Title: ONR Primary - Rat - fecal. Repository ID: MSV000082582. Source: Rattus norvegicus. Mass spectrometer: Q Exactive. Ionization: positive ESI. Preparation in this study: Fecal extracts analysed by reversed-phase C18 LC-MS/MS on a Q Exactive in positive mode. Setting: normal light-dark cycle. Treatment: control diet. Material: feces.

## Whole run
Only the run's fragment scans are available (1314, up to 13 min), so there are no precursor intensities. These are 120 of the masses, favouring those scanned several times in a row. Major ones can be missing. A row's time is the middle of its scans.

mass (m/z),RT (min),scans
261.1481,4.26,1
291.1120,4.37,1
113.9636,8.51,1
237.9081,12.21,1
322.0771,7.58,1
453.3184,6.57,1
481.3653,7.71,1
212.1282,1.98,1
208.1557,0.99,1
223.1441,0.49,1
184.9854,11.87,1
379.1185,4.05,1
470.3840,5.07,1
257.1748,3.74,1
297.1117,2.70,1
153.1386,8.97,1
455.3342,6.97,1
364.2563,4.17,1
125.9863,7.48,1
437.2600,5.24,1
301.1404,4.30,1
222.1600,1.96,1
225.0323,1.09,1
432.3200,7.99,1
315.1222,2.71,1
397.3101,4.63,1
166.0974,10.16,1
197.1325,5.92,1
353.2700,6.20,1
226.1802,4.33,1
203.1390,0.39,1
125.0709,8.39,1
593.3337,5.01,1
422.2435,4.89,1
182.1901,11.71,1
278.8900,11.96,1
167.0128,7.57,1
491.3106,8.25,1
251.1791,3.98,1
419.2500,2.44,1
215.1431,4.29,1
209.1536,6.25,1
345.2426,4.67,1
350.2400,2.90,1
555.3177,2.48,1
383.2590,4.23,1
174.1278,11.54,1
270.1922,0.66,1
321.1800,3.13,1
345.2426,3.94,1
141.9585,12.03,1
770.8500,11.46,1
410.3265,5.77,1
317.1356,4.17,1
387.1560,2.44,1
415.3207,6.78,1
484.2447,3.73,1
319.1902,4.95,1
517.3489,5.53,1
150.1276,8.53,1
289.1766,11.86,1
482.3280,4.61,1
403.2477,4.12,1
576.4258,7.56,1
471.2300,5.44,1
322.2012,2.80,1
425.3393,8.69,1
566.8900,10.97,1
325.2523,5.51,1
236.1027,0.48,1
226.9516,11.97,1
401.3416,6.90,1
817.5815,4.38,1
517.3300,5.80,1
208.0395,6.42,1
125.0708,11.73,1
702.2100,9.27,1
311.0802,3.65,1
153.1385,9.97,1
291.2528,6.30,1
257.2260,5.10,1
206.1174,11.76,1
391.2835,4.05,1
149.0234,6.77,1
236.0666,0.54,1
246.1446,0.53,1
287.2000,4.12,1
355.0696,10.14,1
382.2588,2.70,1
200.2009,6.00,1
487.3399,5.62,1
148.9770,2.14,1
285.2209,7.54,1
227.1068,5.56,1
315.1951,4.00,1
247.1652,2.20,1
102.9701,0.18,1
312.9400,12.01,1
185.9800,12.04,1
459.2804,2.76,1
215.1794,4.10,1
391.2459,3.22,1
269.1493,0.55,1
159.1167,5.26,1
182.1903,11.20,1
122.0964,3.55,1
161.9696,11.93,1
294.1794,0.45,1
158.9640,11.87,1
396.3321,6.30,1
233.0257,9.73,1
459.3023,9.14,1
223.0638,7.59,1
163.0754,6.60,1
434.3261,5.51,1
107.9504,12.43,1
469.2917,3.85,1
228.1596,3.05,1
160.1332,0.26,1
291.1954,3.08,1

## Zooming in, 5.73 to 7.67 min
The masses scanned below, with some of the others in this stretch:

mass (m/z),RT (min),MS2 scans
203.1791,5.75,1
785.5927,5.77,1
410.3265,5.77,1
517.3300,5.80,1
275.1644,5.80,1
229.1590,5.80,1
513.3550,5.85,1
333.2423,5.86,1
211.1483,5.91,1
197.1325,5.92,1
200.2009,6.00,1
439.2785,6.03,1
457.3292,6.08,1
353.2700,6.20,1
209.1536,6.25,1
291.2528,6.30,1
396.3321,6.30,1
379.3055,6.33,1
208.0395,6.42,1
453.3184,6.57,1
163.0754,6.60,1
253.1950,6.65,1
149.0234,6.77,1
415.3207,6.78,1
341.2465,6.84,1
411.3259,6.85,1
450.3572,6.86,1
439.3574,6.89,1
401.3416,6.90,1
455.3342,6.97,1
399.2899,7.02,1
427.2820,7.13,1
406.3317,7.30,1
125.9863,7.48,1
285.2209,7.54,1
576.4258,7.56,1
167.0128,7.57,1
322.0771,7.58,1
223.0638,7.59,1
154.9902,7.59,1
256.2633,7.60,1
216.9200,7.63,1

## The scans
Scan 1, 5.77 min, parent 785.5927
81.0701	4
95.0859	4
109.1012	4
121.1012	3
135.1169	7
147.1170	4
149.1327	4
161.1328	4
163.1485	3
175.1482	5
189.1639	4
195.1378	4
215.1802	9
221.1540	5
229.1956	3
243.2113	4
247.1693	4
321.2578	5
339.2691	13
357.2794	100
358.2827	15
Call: Ion formula C48H81O8+; adduct and structure open. Likely class: Steroids and steroid derivatives.
Peak formulas, by exact mass:
m/z 81.0701 C6H9+
m/z 135.1169 C10H15+
m/z 149.1327 C11H17+
m/z 175.1482 C13H19+
m/z 189.1639 C14H21+
m/z 215.1802 C16H23+
m/z 221.1540 C14H21O2+
m/z 243.2113 C18H27+
m/z 247.1693 C16H23O2+
m/z 321.2578 C24H33+
m/z 339.2691 C24H35O+
m/z 357.2794 C24H37O2+

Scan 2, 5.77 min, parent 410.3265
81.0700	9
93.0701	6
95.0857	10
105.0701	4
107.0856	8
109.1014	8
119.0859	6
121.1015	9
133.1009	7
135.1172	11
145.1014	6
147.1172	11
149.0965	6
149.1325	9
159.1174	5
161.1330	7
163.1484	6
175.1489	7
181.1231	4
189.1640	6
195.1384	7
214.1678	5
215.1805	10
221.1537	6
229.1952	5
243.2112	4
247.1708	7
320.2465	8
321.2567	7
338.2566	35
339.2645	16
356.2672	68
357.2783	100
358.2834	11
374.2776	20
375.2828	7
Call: Likely Deoxycholic acid, CC(CCC(=O)O)C1CCC2C3CCC4CC(O)CCC4(C)C3CC(O)C12C or a close isomer (C24H40O4, [M+NH4]+). Much of the strong signal is not assigned to this ion.

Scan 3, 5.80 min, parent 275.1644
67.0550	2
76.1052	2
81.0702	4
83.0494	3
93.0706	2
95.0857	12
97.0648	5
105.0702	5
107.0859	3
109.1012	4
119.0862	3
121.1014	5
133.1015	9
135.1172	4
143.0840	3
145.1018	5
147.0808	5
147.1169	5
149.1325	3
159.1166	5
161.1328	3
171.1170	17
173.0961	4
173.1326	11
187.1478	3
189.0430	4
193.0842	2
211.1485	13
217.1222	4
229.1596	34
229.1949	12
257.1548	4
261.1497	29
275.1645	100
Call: Ion formula C17H23O3+; adduct and structure open.
Peak formulas, by exact mass:
m/z 67.0550 C5H7+
m/z 81.0702 C6H9+ loss of C11H14O3
m/z 83.0494 C5H7O+ loss of C12H16O2
m/z 93.0706 C7H9+ loss of C10H14O3
m/z 95.0857 C7H11+ loss of C10H12O3
m/z 97.0648 C6H9O+ loss of C11H14O2
m/z 105.0702 C8H9+ loss of C9H14O3
m/z 107.0859 C8H11+ loss of C9H12O3
m/z 109.1012 C8H13+ loss of C9H10O3
m/z 119.0862 C9H11+ loss of C8H12O3
m/z 121.1014 C9H13+ loss of C8H10O3
m/z 133.1015 C10H13+ loss of C7H10O3
m/z 135.1172 C10H15+ loss of C7H8O3
m/z 145.1018 C11H13+ loss of C6H10O3
m/z 147.0808 C10H11O+ loss of C7H12O2
m/z 147.1169 C11H15+ loss of C6H8O3
m/z 149.1325 C11H17+ loss of C6H6O3
m/z 159.1166 C12H15+ loss of C5H8O3
m/z 161.1328 C12H17+ loss of C5H6O3
m/z 171.1170 C13H15+ loss of C4H8O3
m/z 173.0961 C12H13O+ loss of C5H10O2
m/z 173.1326 C13H17+ loss of C4H6O3
m/z 187.1478 C14H19+ loss of C3H4O3
m/z 211.1485 C16H19+ loss of CH2O2 + H2O
m/z 217.1222 C14H17O2+ loss of C3H6O
m/z 229.1596 C16H21O+ loss of CH2O2
m/z 257.1548 C17H21O2+ loss of H2O
m/z 261.1497 C16H21O3+ loss of CH2
m/z 275.1645 C17H23O3+ precursor

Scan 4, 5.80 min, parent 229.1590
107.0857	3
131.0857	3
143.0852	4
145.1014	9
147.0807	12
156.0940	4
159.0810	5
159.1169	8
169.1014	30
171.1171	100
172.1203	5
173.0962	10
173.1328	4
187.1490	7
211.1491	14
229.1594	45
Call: Ion formula C16H21O+; adduct and structure open. Possibly formed in the source.
Peak formulas, by exact mass:
m/z 143.0852 C11H11+ loss of C5H10O
m/z 145.1014 C11H13+ loss of C5H8O
m/z 147.0807 C10H11O+ loss of C6H10
m/z 159.0810 C11H11O+ loss of C5H10
m/z 159.1169 C12H15+ loss of C4H6O
m/z 169.1014 C13H13+ loss of C3H8O
m/z 171.1171 C13H15+ loss of C3H6O
m/z 173.0962 C12H13O+ loss of C4H8
m/z 187.1490 C14H19+ loss of C2H2O
m/z 211.1491 C16H19+ loss of H2O
m/z 229.1594 C16H21O+ precursor

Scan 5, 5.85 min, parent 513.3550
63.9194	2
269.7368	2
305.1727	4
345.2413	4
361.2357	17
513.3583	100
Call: Ion formula C30H50NaO5+; adduct and structure open.
Peak formulas, by exact mass:
m/z 305.1727 C16H26NaO4+
m/z 345.2413 C20H34NaO3+ loss of C10H16O2
m/z 361.2357 C20H34NaO4+ loss of C10H16O
m/z 513.3583 C30H50NaO5+ precursor

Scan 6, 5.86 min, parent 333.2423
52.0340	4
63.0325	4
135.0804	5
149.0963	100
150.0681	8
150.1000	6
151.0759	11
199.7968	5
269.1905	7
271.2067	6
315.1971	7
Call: Ion formula C21H33O3+; adduct and structure open.
Peak formulas, by exact mass:
m/z 135.0804 C9H11O+ loss of C12H22O2
m/z 149.0963 C10H13O+ loss of C11H20O2
m/z 151.0759 C9H11O2+ loss of C12H22O
m/z 269.1905 C19H25O+
m/z 271.2067 C19H27O+ loss of C2H6O2

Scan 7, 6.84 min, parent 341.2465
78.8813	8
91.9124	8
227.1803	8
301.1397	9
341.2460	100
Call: Ion formula probably C23H33O2+. This ion alone may not settle the call.

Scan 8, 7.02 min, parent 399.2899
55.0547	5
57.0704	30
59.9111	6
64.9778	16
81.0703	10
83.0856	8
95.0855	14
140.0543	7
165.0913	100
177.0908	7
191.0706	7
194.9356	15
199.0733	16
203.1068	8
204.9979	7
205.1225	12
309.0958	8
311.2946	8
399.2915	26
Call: Ion formula C26H39O3+; adduct and structure open.
Peak formulas, by exact mass:
m/z 55.0547 C4H7+
m/z 57.0704 C4H9+
m/z 81.0703 C6H9+
m/z 83.0856 C6H11+
m/z 95.0855 C7H11+
m/z 165.0913 C10H13O2+
m/z 177.0908 C11H13O2+
m/z 191.0706 C11H11O3+
m/z 203.1068 C13H15O2+ loss of C13H24O
m/z 205.1225 C13H17O2+ loss of C13H22O
m/z 399.2915 C26H39O3+ precursor

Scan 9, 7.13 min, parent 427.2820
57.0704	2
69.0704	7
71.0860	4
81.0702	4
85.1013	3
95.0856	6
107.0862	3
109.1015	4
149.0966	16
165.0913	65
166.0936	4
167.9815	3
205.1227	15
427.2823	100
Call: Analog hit: 5-[(Z)-12-(3,5-dihydroxyphenyl)dodec-8-enyl]benzene-1,3-diol | Oc1cc(O)cc(CCCC=CCCCCCCCc2cc(O)cc(O)c2)c1 | [M+H]+ | delta +42.0470 | +C3H6. That gives C27H38O4 ([M+H]+). The link is tentative.
Peak formulas, by exact mass:
m/z 69.0704 C5H9+
m/z 81.0702 C6H9+
m/z 95.0856 C7H11+
m/z 107.0862 C8H11+
m/z 109.1015 C8H13+
m/z 149.0966 C10H13O+
m/z 165.0913 C10H13O2+
m/z 205.1227 C13H17O2+
m/z 427.2823 C27H39O4+ precursor

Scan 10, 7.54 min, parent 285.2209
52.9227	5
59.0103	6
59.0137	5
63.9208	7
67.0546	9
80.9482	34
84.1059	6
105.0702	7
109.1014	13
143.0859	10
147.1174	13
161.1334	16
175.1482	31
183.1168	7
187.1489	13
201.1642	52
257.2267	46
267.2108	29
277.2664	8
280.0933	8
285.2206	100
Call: Ion formula C20H29O+; adduct and structure open.
Peak formulas, by exact mass:
m/z 67.0546 C5H7+
m/z 105.0702 C8H9+ loss of C12H20O
m/z 109.1014 C8H13+ loss of C12H16O
m/z 143.0859 C11H11+ loss of C9H18O
m/z 147.1174 C11H15+ loss of C9H14O
m/z 161.1334 C12H17+ loss of C8H12O
m/z 175.1482 C13H19+ loss of C7H10O
m/z 183.1168 C14H15+ loss of C6H14O
m/z 187.1489 C14H19+ loss of C6H10O
m/z 201.1642 C15H21+ loss of C5H8O
m/z 257.2267 C19H29+ loss of CO
m/z 267.2108 C20H27+ loss of H2O
m/z 285.2206 C20H29O+ precursor

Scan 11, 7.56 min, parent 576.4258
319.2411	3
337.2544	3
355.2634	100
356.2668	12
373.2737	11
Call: Ion formula probably C34H58NO6+.
Peak formulas, by exact mass:
m/z 355.2634 C24H35O2+
m/z 373.2737 C24H37O3+

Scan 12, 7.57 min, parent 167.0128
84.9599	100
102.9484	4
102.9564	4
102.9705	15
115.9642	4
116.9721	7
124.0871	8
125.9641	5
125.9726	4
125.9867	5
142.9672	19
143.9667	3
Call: Likely inorganic or metal-containing ion.

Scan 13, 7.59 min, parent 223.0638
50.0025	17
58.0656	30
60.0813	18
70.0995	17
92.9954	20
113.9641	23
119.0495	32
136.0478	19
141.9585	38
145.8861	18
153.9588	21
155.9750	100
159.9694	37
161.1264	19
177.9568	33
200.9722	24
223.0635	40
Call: Likely inorganic or metal-containing ion.

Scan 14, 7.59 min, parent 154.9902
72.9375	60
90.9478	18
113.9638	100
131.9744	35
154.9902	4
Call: Likely inorganic or metal-containing ion.

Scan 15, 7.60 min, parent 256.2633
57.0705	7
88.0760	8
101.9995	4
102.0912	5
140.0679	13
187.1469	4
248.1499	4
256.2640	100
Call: Likely formula C16H33NO ([M+H]+, ion C16H34NO+).

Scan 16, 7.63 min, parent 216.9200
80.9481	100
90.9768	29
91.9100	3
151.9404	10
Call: Likely inorganic or metal-containing ion.

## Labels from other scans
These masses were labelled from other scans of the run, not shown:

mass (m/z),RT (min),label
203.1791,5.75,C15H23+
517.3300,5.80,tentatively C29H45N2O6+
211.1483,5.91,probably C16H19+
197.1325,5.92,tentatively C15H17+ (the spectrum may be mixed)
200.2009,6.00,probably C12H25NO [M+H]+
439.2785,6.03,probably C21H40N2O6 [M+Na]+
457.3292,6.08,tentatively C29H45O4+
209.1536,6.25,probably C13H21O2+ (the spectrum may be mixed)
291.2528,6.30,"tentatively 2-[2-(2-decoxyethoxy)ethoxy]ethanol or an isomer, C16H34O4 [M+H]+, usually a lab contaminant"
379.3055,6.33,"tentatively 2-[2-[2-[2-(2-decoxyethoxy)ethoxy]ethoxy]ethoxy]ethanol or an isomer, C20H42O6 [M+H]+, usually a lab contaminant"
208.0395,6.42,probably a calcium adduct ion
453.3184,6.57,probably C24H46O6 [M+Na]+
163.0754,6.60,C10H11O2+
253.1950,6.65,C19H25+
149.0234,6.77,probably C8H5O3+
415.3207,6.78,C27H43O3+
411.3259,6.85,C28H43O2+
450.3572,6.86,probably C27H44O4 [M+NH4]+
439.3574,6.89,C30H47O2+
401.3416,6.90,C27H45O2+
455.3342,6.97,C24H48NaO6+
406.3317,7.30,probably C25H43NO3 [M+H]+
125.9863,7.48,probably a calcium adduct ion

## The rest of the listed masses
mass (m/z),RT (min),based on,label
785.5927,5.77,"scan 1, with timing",probably [2M+H]+ of the molecule that gives 410.3265 (likely Deoxycholic acid or an isomer)
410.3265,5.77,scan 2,"likely Deoxycholic acid or an isomer, C24H40O4 [M+NH4]+ (the spectrum may be mixed)"
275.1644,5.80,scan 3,C17H23O3+
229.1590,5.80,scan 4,C16H21O+
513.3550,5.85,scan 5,C30H50NaO5+
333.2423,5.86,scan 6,C21H33O3+
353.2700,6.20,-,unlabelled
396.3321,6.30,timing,"probably [M+NH4]+ of the molecule that gives 379.3055 (C20H42O6), usually a lab contaminant"
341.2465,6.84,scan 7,tentatively C23H33O2+
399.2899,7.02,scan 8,C26H39O3+
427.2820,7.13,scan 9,probably C27H38O4 [M+H]+
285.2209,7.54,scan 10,C20H29O+
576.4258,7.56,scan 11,tentatively C34H58NO6+
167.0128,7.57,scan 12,probably an inorganic or metal-containing ion
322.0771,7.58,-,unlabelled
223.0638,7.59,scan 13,probably an inorganic or metal-containing ion
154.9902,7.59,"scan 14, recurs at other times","probably an inorganic or metal-containing ion (perhaps background, or a peak's tail)"
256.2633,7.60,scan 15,probably C16H33NO [M+H]+
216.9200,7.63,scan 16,probably an inorganic or metal-containing ion

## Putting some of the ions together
- At 5.77 min, 2 masses probably come from one molecule, likely Deoxycholic acid or an isomer (C24H40O4): 410.3265 [M+NH4]+ and 785.5927 [2M+H]+.
- At 6.33 min, 2 masses probably come from one molecule, tentatively 2-[2-[2-[2-(2-decoxyethoxy)ethoxy]ethoxy]ethoxy]ethanol or an isomer (C20H42O6), usually a lab contaminant: 379.3055 [M+H]+ and 396.3321 [M+NH4]+.